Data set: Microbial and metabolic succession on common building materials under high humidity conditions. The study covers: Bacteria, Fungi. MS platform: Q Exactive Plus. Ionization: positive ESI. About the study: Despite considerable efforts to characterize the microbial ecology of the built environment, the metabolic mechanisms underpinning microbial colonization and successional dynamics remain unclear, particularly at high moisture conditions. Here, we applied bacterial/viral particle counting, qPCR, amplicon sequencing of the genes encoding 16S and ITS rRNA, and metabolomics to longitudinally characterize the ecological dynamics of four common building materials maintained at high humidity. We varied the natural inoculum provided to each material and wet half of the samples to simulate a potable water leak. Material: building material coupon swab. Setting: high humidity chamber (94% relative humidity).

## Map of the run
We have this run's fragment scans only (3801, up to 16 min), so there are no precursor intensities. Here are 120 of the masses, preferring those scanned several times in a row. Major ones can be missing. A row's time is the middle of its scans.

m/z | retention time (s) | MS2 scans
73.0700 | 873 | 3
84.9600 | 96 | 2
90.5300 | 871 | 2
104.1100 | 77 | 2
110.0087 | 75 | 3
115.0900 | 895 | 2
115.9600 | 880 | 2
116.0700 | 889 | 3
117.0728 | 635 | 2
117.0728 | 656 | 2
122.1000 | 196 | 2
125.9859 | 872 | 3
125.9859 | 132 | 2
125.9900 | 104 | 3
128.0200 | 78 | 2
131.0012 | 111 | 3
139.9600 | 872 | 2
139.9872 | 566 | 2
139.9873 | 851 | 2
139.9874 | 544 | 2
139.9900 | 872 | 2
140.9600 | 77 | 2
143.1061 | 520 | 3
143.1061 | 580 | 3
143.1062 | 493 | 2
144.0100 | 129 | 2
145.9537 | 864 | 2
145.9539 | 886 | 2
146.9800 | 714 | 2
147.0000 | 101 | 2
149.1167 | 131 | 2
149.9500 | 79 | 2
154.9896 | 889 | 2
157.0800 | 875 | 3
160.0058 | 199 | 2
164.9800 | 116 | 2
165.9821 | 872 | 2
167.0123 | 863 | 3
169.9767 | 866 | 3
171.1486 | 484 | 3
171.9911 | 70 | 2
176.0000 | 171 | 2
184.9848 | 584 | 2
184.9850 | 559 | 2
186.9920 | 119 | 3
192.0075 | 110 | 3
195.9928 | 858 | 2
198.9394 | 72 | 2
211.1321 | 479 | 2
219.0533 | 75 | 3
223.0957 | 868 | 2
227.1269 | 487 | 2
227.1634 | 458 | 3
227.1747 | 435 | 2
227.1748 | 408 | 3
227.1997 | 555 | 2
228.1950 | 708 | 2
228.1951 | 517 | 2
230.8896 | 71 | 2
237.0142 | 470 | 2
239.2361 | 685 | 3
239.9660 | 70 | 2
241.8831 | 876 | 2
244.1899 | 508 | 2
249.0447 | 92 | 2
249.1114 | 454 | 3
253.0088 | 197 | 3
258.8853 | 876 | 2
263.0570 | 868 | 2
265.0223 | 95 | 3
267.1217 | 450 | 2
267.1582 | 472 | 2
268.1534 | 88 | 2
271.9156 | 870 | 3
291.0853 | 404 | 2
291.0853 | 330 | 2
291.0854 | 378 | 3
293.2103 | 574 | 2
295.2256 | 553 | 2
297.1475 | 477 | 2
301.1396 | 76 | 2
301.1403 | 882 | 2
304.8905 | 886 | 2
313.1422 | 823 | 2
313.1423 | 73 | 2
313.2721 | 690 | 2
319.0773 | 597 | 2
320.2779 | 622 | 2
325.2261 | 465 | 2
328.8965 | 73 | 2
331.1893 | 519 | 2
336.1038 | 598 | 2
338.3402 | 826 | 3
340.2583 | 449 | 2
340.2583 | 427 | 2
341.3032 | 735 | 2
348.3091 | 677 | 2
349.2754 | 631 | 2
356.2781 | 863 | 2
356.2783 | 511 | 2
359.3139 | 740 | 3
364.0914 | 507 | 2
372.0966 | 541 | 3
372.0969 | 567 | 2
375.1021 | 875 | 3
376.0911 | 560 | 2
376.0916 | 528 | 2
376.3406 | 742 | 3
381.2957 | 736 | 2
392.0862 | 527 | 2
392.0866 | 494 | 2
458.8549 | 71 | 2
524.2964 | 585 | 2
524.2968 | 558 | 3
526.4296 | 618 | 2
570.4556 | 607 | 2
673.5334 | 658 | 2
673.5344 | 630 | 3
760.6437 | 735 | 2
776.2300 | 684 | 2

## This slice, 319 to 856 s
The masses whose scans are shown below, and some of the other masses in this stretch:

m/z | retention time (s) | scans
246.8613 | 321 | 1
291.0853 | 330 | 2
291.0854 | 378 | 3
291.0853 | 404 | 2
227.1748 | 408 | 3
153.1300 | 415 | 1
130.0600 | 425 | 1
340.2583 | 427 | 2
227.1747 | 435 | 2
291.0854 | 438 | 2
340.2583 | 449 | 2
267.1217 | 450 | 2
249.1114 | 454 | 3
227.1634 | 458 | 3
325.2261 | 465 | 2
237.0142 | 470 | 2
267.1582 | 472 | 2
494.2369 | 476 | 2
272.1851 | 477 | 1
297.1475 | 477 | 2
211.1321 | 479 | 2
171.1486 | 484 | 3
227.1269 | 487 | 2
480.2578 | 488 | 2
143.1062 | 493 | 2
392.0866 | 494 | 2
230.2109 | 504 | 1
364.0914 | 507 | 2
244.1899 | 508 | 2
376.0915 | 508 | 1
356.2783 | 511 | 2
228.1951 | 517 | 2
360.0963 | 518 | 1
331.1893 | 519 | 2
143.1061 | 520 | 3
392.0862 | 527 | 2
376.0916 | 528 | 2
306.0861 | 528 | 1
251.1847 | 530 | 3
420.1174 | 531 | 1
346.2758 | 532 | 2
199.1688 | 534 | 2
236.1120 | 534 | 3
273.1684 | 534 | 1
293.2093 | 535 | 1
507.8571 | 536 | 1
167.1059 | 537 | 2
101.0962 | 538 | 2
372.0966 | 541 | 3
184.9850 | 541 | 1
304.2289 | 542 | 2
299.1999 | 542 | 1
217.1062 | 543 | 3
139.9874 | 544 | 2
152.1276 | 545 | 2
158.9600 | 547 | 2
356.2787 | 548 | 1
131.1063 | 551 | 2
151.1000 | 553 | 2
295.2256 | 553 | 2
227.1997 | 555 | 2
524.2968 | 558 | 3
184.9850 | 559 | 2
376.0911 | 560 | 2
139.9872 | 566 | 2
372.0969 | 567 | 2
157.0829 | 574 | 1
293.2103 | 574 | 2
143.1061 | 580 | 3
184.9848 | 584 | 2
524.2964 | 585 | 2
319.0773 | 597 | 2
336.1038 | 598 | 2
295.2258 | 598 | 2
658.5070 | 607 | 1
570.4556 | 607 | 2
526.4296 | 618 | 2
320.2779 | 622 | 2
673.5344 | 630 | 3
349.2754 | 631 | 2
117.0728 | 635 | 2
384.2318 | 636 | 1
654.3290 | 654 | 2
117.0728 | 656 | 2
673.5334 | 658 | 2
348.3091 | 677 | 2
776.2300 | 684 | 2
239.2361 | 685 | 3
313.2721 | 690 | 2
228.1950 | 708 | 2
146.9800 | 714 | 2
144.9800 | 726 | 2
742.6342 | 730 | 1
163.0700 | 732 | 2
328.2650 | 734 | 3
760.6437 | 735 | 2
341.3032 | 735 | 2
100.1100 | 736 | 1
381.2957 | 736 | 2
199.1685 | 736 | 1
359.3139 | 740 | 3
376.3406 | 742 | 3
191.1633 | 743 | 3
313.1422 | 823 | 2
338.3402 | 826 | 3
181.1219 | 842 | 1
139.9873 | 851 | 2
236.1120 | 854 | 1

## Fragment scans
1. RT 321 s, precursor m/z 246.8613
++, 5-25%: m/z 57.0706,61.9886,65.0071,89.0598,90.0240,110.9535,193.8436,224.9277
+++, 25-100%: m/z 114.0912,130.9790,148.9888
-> Unassigned.

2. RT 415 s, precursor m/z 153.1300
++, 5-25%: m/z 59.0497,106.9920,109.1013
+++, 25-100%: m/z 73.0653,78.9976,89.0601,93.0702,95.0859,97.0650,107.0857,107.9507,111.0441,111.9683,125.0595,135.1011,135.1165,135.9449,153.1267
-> Unassigned.

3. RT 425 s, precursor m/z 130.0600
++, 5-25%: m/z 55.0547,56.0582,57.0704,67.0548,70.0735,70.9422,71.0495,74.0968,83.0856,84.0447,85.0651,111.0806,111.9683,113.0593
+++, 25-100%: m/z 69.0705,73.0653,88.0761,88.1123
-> Small ions: 84.0447 C4H6NO+.

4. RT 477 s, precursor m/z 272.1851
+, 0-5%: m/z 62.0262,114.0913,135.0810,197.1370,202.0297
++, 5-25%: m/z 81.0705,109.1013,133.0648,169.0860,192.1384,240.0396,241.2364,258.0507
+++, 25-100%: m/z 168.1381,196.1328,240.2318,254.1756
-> C14H26NO4+; most likely C14H25NO4 as [M+H]+. No structure assigned. (p = 0.75).
Peak formulas, by exact mass:
- 81.0705 C6H9+
- 109.1013 C8H13+
- 133.0648 C9H9O+
- 135.0810 C9H11O+
- 168.1381 C10H18NO+
- 169.0860 C9H13O3+
- 192.1384 C12H18NO+
- 196.1328 C11H18NO2+ (C3H8O2 lost)
- 254.1756 C14H24NO3+ (H2O lost)

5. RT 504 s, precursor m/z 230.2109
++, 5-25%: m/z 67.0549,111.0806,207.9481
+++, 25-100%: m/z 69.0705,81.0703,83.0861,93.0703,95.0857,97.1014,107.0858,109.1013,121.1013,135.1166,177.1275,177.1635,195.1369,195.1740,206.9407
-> C13H28NO2+; most likely C13H24O2 as [M+NH4]+. No structure assigned. (p = 0.93).
Peak formulas, by exact mass:
- 67.0549 C5H7+
- 69.0705 C5H9+
- 81.0703 C6H9+
- 83.0861 C6H11+
- 93.0703 C7H9+
- 95.0857 C7H11+
- 97.1014 C7H13+
- 107.0858 C8H11+
- 109.1013 C8H13+
- 111.0806 C7H11O+
- 121.1013 C9H13+
- 135.1166 C10H15+
- 177.1635 C13H21+ (2 H2O + NH3 lost)
- 195.1740 C13H23O+ (H2O + NH3 lost)

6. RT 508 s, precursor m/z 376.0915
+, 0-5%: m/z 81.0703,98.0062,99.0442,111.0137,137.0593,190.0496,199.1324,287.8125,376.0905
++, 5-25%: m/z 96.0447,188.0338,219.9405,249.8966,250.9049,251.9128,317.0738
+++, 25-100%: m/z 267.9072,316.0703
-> Precursor loses C2H4O2 to 316.0703. Small ions: 96.0447 C5H6NO+.

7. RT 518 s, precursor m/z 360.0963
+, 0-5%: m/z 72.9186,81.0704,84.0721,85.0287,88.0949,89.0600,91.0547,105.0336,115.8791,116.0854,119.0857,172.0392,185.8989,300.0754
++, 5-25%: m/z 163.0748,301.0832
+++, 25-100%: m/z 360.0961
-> Ion formula C20H14N3O4+; adduct and structure open. Another ion of the same compound would help confirm this. (p = 0.94).
Peak formulas, by exact mass:
- 85.0287 C4H5O2+
- 91.0547 C7H7+
- 105.0336 C7H5O+
- 172.0392 C10H6NO2+
- 300.0754 C18H10N3O2+ (C2H4O2 lost)
- 301.0832 C18H11N3O2+•
- 360.0961 C20H14N3O4+ (precursor)

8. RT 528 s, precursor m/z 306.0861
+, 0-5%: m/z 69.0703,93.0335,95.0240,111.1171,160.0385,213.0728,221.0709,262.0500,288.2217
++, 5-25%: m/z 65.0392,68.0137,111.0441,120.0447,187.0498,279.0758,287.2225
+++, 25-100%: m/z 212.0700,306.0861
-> C17H12N3O3+; most likely C17H11N3O3 as [M+H]+. No structure assigned. (p = 0.93).
Peak formulas, by exact mass:
- 65.0392 C5H5+
- 68.0137 C3H2NO+
- 93.0335 C6H5O+
- 95.0240 C4H3N2O+
- 120.0447 C7H6NO+
- 160.0385 C9H6NO2+
- 187.0498 C10H7N2O2+
- 212.0700 C13H10NO2+ (C4H2N2O lost)
- 221.0709 C14H9N2O+ (C3H3NO2 lost)
- 279.0758 C16H11N2O3+ (HCN lost)
- 306.0861 C17H12N3O3+ (precursor)

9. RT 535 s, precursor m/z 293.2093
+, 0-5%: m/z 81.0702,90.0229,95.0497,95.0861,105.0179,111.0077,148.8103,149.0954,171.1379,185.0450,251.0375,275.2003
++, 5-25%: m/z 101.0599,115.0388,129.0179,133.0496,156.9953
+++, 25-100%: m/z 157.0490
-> Ion formula C18H29O3+; adduct and structure open. This scan alone may not settle the call. Much of the strong signal is not assigned to this ion.

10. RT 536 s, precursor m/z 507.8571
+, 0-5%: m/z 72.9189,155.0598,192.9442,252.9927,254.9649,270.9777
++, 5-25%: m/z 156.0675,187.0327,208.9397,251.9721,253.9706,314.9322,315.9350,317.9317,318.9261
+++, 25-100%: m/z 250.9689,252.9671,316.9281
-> Reads as inorganic or metal-containing ion. (p = 0.80)

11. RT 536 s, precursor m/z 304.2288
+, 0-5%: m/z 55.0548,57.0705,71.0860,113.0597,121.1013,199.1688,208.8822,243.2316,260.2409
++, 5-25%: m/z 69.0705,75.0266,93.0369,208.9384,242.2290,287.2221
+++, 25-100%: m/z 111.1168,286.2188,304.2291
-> Formula candidates: C16H34NO2S+ 0.37. Precursor loses H2O to 286.2188. Small ions: 111.1168 C8H15+, 69.0705 C5H9+.

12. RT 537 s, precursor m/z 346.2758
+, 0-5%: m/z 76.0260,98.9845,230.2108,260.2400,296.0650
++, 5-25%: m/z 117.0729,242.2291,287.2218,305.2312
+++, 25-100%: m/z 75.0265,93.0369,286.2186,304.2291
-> Formula candidates: C19H40NO2S+ 0.21. Precursor loses C3H6 to 304.2291.

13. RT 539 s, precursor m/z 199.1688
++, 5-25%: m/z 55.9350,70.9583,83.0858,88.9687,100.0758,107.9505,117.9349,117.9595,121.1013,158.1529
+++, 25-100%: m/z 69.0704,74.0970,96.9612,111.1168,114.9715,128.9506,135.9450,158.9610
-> C12H23O2+; most likely C12H22O2 as [M+H]+. No structure assigned. Much of the strong signal is not assigned to this ion.

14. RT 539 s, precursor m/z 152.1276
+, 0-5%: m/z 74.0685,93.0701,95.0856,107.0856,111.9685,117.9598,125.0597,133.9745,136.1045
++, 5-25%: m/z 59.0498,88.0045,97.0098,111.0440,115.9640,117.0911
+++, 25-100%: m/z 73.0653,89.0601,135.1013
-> [M+NH4]+ of C6H14O3; best candidate, uncertain: 2-(2-Ethoxyethoxy)ethanol, CCOCCOCCO. (p = 0.64). Class: Organooxygen compounds.
Chance of each structure for C6H14O3 [M+NH4]+:
- 0.64 2-(2-Ethoxyethoxy)ethanol, CCOCCOCCO
- 0.36 something else
Peak formulas, by exact mass:
- 59.0498 C3H7O+
- 73.0653 C4H9O+
- 89.0601 C4H9O2+
- 117.0911 C6H13O2+ (H2O + NH3 lost)
- 135.1013 C6H15O3+ (NH3 lost)

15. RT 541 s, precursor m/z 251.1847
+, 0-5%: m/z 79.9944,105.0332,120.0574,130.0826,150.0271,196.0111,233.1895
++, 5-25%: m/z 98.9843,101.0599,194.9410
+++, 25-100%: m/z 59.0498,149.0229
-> Small ions: 59.0498 C3H7O+.

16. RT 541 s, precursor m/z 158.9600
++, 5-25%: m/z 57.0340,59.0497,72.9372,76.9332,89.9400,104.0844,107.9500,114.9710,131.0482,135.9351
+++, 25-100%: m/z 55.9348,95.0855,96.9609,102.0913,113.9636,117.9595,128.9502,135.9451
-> Reads as inorganic or metal-containing ion. (p = 0.80)

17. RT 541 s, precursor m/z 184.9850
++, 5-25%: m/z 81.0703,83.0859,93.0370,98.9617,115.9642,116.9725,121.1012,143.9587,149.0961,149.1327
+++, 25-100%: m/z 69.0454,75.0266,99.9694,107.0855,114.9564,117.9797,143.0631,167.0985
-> Unknown.

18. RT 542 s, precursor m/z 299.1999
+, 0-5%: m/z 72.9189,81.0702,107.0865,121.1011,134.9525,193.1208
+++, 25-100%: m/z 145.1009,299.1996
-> Best ion formula, uncertain: C20H27O2+. (p = 0.89).
Chance of each structure for C20H26O2 [M+H]+:
- 0.12 CC12CCC=C=C1CCC1C2C=CC2(C)C(C(=O)O)CCC12
- 0.88 something else
Peak formulas, by exact mass:
- 81.0702 C6H9+
- 121.1011 C9H13+
- 145.1009 C11H13+
- 299.1996 C20H27O2+ (precursor)

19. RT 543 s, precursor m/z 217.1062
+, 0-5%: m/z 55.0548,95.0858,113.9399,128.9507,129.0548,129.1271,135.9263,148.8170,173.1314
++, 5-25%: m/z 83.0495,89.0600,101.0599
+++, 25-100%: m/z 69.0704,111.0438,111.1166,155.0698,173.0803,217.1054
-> [M+H]+ of C10H16O5; best candidate, uncertain: Lactone G (AA-DEG), O=C1CCCCC(=O)OCCOCCO1. (p = 0.67).
Chance of each structure:
- 0.67 Lactone G (AA-DEG), O=C1CCCCC(=O)OCCOCCO1 as [M+H]+
- 0.07 bis(2-hydroxyethyl) hexanedioate, O=C(CCCCC(=O)OCCO)OCCO as [M+H-H2O]+
- 0.06 6-[2-(2-hydroxyethoxy)ethoxy]-6-oxohexanoic acid, O=C(O)CCCCC(=O)OCCOCCO as [M+H-H2O]+
- 0.20 something else
Peak formulas, by exact mass:
- 69.0704 C5H9+
- 83.0495 C5H7O+
- 89.0600 C4H9O2+
- 101.0599 C5H9O2+
- 111.0438 C6H7O2+
- 111.1166 C8H15+
- 129.1271 C8H17O+ (C2O4 lost)
- 155.0698 C8H11O3+ (C2H6O2 lost)
- 173.0803 C8H13O4+ (C2H4O lost)
- 217.1054 C10H17O5+ (precursor)

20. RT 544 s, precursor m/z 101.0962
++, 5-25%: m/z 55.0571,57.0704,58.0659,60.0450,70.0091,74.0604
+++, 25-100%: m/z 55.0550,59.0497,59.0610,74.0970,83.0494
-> C6H13O+; most likely C6H12O as [M+H]+. No structure assigned.

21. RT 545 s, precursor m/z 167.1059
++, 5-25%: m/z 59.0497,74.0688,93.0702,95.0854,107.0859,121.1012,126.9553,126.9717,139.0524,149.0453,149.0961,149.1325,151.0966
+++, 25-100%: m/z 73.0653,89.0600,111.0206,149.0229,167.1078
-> Ion formula C10H15O2+; adduct and structure open.

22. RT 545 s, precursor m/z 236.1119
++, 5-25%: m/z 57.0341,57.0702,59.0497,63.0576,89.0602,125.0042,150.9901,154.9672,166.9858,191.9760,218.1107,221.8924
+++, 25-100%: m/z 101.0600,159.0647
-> [M+NH4]+ of C9H14O6, probably triacetin, CC(=O)OCC(COC(C)=O)OC(C)=O. (p = 0.72). Class: Carboxylic acids and derivatives.
Chance of each structure for C9H14O6 [M+NH4]+:
- 0.72 triacetin, CC(=O)OCC(COC(C)=O)OC(C)=O
- 0.06 1,1-diacetyloxypropan-2-yl acetate, CC(=O)OC(C)C(OC(C)=O)OC(C)=O
- 0.22 something else
Peak formulas, by exact mass:
- 57.0341 C3H5O+
- 57.0702 C4H9+
- 59.0497 C3H7O+
- 89.0602 C4H9O2+
- 101.0600 C5H9O2+
- 159.0647 C7H11O4+ (C2H7NO2 lost)

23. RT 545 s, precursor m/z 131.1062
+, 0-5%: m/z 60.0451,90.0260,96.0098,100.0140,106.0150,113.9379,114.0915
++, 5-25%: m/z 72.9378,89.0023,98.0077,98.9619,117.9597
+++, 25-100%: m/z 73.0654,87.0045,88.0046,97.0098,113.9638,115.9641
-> C7H15O2+; most likely C7H14O2 as [M+H]+. No structure assigned. Much of the strong signal is not assigned to this ion.

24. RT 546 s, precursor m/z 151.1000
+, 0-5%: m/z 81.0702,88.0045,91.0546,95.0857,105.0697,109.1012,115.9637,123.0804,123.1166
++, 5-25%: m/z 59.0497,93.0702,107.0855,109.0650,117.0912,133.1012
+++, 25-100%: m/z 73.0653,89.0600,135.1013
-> Small ions: 109.0650 C7H9O+, 107.0855 C8H11+, 93.0702 C7H9+.

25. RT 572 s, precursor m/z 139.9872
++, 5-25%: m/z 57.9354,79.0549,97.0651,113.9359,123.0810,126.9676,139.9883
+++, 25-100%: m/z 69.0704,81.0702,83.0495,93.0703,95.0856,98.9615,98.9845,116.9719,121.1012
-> Not annotated.

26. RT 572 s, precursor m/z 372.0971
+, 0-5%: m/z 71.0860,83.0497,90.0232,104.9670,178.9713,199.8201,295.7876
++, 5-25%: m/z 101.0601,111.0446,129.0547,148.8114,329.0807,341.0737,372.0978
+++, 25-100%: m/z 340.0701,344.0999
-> C21H14N3O4+; most likely C21H13N3O4 as [M+H]+. No structure assigned. This scan alone may not settle the call. (p = 0.89).
Chance of each structure for C21H13N3O4 [M+H]+:
- 0.08 CN1C(=O)C2(c3ccccc31)c1c(c3ccccc3oc1=O)OC(=N)C2C#N
- 0.06 Cc1cccc2c1NC(=O)C21C(C#N)=C(N)Oc2c1c(=O)oc1ccccc21
- 0.86 something else

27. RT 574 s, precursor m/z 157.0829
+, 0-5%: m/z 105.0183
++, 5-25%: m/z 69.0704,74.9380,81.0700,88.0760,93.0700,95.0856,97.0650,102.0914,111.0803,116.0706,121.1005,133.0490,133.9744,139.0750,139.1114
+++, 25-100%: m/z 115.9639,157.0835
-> Ion formula C6H14NaO3+; adduct and structure open. Another ion of the same compound would help confirm this. Much of the strong signal is not assigned to this ion.

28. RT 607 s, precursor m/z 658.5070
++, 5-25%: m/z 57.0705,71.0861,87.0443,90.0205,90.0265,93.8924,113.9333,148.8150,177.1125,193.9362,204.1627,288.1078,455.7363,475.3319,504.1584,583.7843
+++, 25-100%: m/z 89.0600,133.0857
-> C33H72NO11+; most likely C33H68O11 as [M+NH4]+. No structure assigned. (p = 0.95). Class: Organooxygen compounds.
Chance of each structure for C33H68O11 [M+NH4]+:
- 0.52 C13-Alcohol-10-ethoxylate, CCCCCCCCCCCCCOCCOCCOCCOCCOCCOCCOCCOCCOCCOCCO
- 0.05 CC(C)CCCCCCCCCCOCCOCCOCCOCCOCCOCCOCCOCCOCCOCCO
- 0.43 something else
Peak formulas, by exact mass:
- 57.0705 C4H9+
- 71.0861 C5H11+
- 87.0443 C4H7O2+
- 89.0600 C4H9O2+
- 133.0857 C6H13O3+
- 177.1125 C8H17O4+

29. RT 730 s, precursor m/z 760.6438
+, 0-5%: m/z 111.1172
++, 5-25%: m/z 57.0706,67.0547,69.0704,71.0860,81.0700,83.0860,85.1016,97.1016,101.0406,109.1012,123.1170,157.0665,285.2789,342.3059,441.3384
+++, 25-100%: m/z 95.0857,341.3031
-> Small ions: 123.1170 C9H15+, 109.1012 C8H13+, 97.1016 C7H13+, 95.0857 C7H11+, 85.1016 C6H13+, 83.0860 C6H11+, 81.0700 C6H9+, 71.0860 C5H11+, 69.0704 C5H9+, 67.0547 C5H7+, 57.0706 C4H9+.

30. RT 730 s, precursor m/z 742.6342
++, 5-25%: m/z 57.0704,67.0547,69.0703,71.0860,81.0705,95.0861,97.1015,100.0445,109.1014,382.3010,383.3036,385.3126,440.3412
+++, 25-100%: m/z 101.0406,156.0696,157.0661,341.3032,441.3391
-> Small ions: 109.1014 C8H13+, 97.1015 C7H13+, 95.0861 C7H11+, 81.0705 C6H9+, 71.0860 C5H11+, 69.0703 C5H9+, 67.0547 C5H7+, 57.0704 C4H9+.

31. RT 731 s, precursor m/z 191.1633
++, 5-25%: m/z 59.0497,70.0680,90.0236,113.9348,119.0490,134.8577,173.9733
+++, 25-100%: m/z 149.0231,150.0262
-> Best ion formula, uncertain: C10H23O3+. Much of the strong signal is not assigned to this ion.

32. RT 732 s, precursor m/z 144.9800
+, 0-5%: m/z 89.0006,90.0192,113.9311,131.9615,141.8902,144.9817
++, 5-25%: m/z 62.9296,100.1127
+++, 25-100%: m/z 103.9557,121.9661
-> Reads as inorganic or metal-containing ion. (p = 0.80)

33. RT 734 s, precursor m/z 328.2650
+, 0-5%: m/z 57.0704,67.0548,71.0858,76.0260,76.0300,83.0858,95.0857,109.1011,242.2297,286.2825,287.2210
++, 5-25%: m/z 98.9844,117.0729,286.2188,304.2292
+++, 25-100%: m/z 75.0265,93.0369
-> Formula candidates: C19H38NOS+ 0.28.

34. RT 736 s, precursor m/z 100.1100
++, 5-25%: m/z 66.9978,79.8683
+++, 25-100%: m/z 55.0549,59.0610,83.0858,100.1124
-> Unassigned.

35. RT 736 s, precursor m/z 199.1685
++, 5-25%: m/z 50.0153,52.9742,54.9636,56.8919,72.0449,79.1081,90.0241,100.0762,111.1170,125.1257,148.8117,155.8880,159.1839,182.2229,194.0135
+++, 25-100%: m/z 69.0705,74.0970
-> Ion formula C12H23O2+; adduct and structure open. This scan alone may not settle the call. Much of the strong signal is not assigned to this ion.

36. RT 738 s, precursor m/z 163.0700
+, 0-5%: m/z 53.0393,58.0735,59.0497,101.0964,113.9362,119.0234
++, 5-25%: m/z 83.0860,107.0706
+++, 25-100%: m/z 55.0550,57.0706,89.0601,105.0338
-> Formula candidates: C5H11N2O4+ 0.39. Small ions: 107.0706 C4H11O3+, 89.0601 C4H9O2+. Often a marker: 89.0601 (polyethylene glycol unit); isomers are possible.

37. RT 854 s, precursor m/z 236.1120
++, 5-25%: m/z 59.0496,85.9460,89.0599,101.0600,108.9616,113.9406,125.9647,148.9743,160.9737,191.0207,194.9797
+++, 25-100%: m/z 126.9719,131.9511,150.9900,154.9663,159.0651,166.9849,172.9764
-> C9H18NO6+; most likely C9H14O6 as [M+NH4]+. No structure assigned. Much of the strong signal is not assigned to this ion.

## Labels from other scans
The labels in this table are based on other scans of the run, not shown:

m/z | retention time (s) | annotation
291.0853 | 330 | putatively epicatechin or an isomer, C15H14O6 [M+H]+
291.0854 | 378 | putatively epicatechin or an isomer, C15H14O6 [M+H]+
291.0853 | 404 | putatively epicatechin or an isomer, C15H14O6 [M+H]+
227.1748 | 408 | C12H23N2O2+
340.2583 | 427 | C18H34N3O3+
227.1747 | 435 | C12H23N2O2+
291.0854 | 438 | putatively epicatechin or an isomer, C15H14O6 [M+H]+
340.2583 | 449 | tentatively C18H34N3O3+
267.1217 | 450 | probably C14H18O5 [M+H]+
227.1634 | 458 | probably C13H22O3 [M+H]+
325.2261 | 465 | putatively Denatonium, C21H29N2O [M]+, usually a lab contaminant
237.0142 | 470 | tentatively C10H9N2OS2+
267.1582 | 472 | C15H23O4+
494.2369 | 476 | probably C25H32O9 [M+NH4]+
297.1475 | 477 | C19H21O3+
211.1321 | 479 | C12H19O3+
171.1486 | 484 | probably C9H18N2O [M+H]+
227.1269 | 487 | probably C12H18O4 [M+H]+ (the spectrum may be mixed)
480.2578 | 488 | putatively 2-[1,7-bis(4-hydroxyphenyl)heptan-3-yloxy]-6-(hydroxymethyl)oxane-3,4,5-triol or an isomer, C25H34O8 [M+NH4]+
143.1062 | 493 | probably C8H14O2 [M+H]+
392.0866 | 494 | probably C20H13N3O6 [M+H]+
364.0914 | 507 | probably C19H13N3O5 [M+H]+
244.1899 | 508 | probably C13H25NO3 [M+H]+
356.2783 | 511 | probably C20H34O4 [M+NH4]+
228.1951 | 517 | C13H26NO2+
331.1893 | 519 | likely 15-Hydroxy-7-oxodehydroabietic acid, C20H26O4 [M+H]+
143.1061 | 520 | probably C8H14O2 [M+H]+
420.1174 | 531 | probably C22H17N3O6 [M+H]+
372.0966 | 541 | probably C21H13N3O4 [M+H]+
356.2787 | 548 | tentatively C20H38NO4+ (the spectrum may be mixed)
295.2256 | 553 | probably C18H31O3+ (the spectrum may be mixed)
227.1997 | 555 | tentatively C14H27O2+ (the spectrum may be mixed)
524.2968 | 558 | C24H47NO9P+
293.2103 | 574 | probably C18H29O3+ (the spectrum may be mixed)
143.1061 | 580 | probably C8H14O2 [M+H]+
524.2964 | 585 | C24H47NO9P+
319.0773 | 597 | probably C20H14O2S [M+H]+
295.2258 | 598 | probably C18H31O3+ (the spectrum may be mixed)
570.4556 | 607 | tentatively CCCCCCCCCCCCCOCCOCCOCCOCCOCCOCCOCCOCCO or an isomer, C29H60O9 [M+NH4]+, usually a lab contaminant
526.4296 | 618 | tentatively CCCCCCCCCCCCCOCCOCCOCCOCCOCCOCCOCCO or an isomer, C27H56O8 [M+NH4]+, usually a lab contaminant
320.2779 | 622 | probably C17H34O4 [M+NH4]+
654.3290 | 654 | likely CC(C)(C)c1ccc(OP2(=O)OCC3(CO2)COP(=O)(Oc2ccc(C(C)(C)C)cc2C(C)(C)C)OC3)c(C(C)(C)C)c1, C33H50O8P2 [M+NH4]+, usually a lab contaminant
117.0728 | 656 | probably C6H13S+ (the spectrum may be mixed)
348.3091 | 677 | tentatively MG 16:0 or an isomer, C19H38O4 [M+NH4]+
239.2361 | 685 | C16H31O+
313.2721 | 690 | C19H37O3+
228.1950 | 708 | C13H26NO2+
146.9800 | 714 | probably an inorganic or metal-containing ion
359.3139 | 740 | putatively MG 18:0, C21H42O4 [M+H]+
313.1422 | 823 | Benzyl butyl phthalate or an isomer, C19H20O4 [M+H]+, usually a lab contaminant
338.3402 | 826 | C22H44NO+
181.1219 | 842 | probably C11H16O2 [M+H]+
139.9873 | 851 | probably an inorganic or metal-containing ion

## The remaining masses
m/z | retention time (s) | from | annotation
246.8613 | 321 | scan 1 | no label
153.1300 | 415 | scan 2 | no label
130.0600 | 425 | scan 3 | no label
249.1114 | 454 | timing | probably [M+H-H2O]+ of the molecule that gives 267.1217 (C14H18O5)
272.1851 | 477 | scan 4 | probably C14H25NO4 [M+H]+
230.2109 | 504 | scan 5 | probably C13H24O2 [M+NH4]+
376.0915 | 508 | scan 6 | no label
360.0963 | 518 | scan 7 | probably C20H14N3O4+
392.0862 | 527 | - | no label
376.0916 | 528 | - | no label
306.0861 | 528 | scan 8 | probably C17H11N3O3 [M+H]+
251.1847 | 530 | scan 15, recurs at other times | no label (perhaps background, or a peak's tail)
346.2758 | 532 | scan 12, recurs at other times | no label (perhaps background, or a peak's tail)
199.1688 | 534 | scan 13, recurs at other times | probably C12H22O2 [M+H]+ (the spectrum may be mixed) (perhaps background, or a peak's tail)
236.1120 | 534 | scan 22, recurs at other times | likely triacetin, C9H14O6 [M+NH4]+ (perhaps background, or a peak's tail)
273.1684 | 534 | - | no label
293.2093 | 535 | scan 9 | probably C18H29O3+ (the spectrum may be mixed)
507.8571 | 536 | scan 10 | probably an inorganic or metal-containing ion
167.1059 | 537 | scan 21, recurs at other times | probably C10H15O2+ (perhaps background, or a peak's tail)
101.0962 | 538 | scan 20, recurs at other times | probably C6H12O [M+H]+ (perhaps background, or a peak's tail)
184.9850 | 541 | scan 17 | no label
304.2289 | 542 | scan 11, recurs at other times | no label (perhaps background, or a peak's tail)
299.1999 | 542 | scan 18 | tentatively C20H27O2+
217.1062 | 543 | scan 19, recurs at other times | tentatively Lactone G (AA-DEG), C10H16O5 [M+H]+, usually a lab contaminant (perhaps background, or a peak's tail)
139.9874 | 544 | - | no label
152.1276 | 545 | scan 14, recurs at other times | tentatively 2-(2-Ethoxyethoxy)ethanol, C6H14O3 [M+NH4]+, usually a lab contaminant (perhaps background, or a peak's tail)
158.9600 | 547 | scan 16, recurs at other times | probably an inorganic or metal-containing ion (perhaps background, or a peak's tail)
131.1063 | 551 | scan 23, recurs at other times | probably C7H14O2 [M+H]+ (the spectrum may be mixed) (perhaps background, or a peak's tail)
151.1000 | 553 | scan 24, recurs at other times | no label (perhaps background, or a peak's tail)
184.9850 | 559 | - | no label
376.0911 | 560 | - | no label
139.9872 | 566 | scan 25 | no label
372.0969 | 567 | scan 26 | probably C21H13N3O4 [M+H]+
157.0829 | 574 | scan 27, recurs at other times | probably C6H14NaO3+ (the spectrum may be mixed) (perhaps background, or a peak's tail)
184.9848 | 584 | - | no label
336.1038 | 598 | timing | probably [M+NH4]+ of the molecule that gives 319.0773 (C20H14O2S)
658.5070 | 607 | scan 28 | probably C33H68O11 [M+NH4]+
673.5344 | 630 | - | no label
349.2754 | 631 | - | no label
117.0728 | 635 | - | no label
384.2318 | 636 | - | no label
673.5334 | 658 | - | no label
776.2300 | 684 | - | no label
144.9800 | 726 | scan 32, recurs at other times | probably an inorganic or metal-containing ion (perhaps background, or a peak's tail)
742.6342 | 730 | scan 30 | no label
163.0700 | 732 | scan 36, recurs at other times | no label (perhaps background, or a peak's tail)
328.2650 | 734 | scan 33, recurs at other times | no label (perhaps background, or a peak's tail)
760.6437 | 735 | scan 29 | no label
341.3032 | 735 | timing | probably [M+H-H2O]+ of the molecule that gives 359.3139 (putatively MG 18:0)
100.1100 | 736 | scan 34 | no label
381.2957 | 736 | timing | probably [M+Na]+ of the molecule that gives 359.3139 (putatively MG 18:0)
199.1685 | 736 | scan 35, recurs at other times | probably C12H23O2+ (the spectrum may be mixed) (perhaps background, or a peak's tail)
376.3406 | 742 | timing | probably [M+NH4]+ of the molecule that gives 359.3139 (putatively MG 18:0)
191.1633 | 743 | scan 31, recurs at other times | tentatively C10H23O3+ (the spectrum may be mixed) (perhaps background, or a peak's tail)
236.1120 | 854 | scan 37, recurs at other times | probably C9H14O6 [M+NH4]+ (the spectrum may be mixed) (perhaps background, or a peak's tail)

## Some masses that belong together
- At 450 s, 2 masses probably come from one molecule, C14H18O5: 267.1217 [M+H]+ and 249.1114 [M+H-H2O]+.
- At 597 s, 2 masses probably come from one molecule, C20H14O2S: 319.0773 [M+H]+ and 336.1038 [M+NH4]+.
- At 740 s, 4 masses probably come from one molecule, putatively MG 18:0 (C21H42O4): 359.3139 [M+H]+, 381.2957 [M+Na]+, 376.3406 [M+NH4]+ and 341.3032 [M+H-H2O]+.